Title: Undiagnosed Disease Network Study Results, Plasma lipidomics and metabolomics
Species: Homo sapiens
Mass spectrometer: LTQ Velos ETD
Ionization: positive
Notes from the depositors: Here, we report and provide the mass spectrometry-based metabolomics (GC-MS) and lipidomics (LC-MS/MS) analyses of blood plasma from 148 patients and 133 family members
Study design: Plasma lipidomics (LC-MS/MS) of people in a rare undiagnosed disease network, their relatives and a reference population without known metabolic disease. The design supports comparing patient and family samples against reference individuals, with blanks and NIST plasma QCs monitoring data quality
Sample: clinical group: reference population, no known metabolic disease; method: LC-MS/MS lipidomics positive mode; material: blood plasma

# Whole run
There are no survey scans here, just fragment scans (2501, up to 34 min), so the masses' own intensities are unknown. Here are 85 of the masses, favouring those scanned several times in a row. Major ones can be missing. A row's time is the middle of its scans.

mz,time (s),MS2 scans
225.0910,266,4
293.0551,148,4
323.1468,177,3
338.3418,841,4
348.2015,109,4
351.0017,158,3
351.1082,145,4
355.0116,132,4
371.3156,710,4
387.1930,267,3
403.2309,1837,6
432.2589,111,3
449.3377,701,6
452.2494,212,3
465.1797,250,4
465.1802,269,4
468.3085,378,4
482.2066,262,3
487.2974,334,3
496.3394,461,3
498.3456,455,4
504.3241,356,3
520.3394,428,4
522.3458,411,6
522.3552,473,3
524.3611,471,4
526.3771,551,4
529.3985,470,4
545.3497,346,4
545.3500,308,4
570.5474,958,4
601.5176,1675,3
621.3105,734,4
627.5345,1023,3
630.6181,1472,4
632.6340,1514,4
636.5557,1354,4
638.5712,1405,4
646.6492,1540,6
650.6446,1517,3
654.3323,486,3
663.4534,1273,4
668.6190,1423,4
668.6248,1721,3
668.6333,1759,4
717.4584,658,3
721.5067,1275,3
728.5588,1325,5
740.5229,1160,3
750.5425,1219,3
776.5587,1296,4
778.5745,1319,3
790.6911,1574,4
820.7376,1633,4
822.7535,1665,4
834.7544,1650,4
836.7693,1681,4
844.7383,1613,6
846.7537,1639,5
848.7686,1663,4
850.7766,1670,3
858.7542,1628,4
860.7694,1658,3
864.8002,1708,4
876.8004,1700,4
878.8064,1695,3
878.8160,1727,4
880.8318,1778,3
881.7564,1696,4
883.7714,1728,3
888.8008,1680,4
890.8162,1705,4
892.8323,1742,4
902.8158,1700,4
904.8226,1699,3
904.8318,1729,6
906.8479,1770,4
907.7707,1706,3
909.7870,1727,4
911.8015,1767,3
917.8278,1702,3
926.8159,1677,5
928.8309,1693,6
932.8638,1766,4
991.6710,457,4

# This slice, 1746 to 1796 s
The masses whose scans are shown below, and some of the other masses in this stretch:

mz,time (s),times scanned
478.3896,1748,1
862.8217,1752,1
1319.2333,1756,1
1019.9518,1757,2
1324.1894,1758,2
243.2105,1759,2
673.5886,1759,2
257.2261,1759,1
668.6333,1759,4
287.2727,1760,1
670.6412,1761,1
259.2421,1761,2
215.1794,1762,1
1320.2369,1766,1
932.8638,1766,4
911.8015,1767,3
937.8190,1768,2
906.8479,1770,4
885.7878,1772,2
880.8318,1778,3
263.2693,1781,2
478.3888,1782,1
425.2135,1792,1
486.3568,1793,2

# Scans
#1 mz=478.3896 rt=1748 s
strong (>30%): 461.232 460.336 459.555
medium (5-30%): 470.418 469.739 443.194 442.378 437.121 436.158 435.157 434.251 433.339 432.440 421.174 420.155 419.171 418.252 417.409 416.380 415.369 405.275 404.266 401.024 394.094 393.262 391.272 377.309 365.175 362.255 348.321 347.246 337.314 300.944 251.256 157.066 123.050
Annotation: Best ion formula, uncertain: C29H52NO4+. A better scan would help confirm this.

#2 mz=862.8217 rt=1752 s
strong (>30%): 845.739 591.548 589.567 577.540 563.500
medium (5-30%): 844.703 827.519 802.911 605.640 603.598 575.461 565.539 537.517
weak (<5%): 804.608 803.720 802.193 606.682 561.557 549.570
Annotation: Best ion formula, uncertain: C55H108NO5+. A better scan would help confirm this.

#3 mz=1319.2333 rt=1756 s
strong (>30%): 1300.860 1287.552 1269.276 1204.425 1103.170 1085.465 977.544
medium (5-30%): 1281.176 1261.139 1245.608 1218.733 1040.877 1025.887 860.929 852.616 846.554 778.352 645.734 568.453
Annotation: Best ion formula, uncertain: C90H160NO4+. This ion alone may not settle the call.

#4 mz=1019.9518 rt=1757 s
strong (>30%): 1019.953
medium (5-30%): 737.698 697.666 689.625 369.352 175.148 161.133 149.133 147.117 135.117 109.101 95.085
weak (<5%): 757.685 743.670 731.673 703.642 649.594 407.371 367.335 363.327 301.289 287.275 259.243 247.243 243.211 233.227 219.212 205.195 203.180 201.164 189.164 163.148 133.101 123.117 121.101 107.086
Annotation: Best ion formula, uncertain: C72H123O2+. (p = 0.56).
Ranked candidates for C72H122O2 [M+H]+:
  CC(C)CCCC(C)C1CCC2C3CC=C4CC(CCCCCCCCC=CCCCCCCCC(=O)OC5CCC6(C)C(=CCC7C6CCC6(C)C(C(C)CCCC(C)C)CCC76)C5)CCC4(C)C3CCC12C 0.40
  none of these 0.60
Fragment ions:
  1019.953 precursor
  757.685 C53H89O2+
  743.670 C52H87O2+
  737.698 C54H89+
  731.673 C51H87O2+
  703.642 C49H83O2+
  697.666 C51H85+
  689.625 C48H81O2+
  649.594 C45H77O2+
  369.352 C27H45+
  367.335 C27H43+
  363.327 C24H43O2+
  301.289 C22H37+
  259.243 C19H31+
  247.243 C18H31+
  243.211 C18H27+
  233.227 C17H29+
  219.212 C16H27+
  205.195 C15H25+
  203.180 C15H23+
  201.164 C15H21+
  189.164 C14H21+
  175.148 C13H19+
  163.148 C12H19+
  161.133 C12H17+
  149.133 C11H17+
  147.117 C11H15+
  135.117 C10H15+
  133.101 C10H13+
  123.117 C9H15+
  121.101 C9H13+
  109.101 C8H13+
  107.086 C8H11+
  95.085 C7H11+

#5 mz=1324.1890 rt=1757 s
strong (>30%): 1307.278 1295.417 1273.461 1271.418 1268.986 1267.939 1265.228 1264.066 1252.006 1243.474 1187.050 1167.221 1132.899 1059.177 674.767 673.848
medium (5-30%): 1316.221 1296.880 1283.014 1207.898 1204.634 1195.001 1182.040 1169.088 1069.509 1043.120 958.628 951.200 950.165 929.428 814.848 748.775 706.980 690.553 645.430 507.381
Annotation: Best ion formula, uncertain: C90H156NaO4+. This ion alone may not settle the call. Much of the strong signal is not assigned to this ion.

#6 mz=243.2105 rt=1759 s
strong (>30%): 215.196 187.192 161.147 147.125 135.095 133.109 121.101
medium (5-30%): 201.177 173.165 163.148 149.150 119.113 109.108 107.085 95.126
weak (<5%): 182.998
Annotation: Ion formula C18H27+; adduct and structure open. A better scan would help confirm this. Much of the strong signal is not assigned to this ion.

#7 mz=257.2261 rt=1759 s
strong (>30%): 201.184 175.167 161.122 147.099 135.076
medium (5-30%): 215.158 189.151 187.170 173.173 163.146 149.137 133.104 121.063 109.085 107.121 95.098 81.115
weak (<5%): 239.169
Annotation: Ion formula C19H29+; adduct and structure open. A better scan would help confirm this. Much of the strong signal is not assigned to this ion.

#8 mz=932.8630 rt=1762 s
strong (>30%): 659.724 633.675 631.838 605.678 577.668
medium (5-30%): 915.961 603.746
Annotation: Best ion formula, uncertain: C59H114NO6+.

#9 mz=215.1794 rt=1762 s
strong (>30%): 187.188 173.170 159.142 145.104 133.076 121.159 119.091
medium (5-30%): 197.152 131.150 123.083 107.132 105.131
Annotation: Precursor loses C2H2O to 173.170. Formula: undetermined. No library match.

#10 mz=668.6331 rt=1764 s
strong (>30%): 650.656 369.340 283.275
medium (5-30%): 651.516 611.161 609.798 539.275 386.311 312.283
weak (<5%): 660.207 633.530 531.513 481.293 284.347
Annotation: Best ion formula, uncertain: C45H82NO2+.

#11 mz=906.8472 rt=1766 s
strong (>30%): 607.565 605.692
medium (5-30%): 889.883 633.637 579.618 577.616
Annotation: Best ion formula, uncertain: C57H112NO6+. A better scan would help confirm this.

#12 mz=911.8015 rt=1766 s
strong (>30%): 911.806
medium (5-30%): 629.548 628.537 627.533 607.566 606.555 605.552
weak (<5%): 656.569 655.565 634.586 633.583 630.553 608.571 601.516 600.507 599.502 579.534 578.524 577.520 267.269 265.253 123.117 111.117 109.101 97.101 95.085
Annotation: C57H108NaO6+; most likely C57H108O6 as [M+Na]+. No structure assigned. (p = 0.87).
Fragment ions:
  911.806 precursor
  655.565 C41H76NaO4+
  633.583 C41H77O4+
  627.533 C39H72NaO4+
  605.552 C39H73O4+
  601.516 C37H70NaO4+
  599.502 C37H68NaO4+
  577.520 C37H69O4+
  267.269 C18H35O+
  265.253 C18H33O+
  123.117 C9H15+
  111.117 C8H15+
  109.101 C8H13+
  97.101 C7H13+
  95.085 C7H11+

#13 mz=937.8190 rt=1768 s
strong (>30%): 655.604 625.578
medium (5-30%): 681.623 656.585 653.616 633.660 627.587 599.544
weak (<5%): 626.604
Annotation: C59H110NaO6+; most likely C59H110O6 as [M+Na]+. No structure assigned. A better scan would help confirm this. (p = 0.87).
Fragment ions:
  655.604 C44H79O3+
  625.578 C39H77O5+

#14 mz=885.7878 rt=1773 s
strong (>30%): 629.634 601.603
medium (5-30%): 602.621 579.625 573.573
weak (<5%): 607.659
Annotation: Ion formula C55H106NaO6+; adduct and structure open. A better scan would help confirm this.

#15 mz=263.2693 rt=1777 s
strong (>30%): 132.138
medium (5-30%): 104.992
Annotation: Best ion formula, uncertain: C14H35N2O2+. (p = 0.74).
Fragment ions:
  132.138 C7H18NO+

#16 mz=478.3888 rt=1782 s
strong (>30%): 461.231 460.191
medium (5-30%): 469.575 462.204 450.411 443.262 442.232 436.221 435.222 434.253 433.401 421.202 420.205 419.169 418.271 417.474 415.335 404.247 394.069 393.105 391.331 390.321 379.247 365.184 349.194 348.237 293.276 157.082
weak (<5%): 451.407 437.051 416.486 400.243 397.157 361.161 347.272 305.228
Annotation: Best ion formula, uncertain: C29H52NO4+.

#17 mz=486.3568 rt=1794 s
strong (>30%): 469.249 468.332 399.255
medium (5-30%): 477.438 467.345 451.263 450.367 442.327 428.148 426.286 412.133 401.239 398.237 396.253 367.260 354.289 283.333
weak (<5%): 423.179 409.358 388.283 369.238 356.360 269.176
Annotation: Best ion formula, uncertain: C30H48NO4+. A better scan would help confirm this.

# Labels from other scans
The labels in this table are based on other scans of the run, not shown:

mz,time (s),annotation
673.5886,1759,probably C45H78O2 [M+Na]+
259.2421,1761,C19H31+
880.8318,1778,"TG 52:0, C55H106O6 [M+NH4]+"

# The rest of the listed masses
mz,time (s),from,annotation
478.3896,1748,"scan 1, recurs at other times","tentatively C29H52NO4+ (perhaps background, or a peak's tail)"
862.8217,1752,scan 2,tentatively C55H108NO5+
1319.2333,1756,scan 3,tentatively C90H160NO4+
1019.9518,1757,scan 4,tentatively C72H123O2+
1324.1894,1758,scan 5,tentatively C90H156NaO4+ (the spectrum may be mixed)
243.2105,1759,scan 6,probably C18H27+ (the spectrum may be mixed)
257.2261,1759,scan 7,probably C19H29+ (the spectrum may be mixed)
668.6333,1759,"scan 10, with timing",probably [M+NH4]+ of the molecule that gives 673.5886 (C45H78O2)
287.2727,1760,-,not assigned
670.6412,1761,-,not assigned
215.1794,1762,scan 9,not assigned
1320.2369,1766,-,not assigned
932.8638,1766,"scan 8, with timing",probably [M+NH4]+ of the molecule that gives 937.8190 (C59H110O6)
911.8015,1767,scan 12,probably C57H108O6 [M+Na]+
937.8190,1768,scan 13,probably C59H110O6 [M+Na]+
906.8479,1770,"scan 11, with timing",probably [M+NH4]+ of the molecule that gives 911.8015 (C57H108O6)
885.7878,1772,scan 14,probably C55H106NaO6+
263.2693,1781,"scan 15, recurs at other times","tentatively C14H35N2O2+ (perhaps background, or a peak's tail)"
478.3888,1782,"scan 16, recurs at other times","tentatively C29H52NO4+ (perhaps background, or a peak's tail)"
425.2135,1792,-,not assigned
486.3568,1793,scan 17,tentatively C30H48NO4+

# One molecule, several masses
- At 1759 s, 2 masses probably come from one molecule, C45H78O2: 673.5886 [M+Na]+ and 668.6333 [M+NH4]+.
- At 1767 s, 2 masses probably come from one molecule, C57H108O6: 911.8015 [M+Na]+ and 906.8479 [M+NH4]+.
- At 1768 s, 2 masses probably come from one molecule, C59H110O6: 937.8190 [M+Na]+ and 932.8638 [M+NH4]+.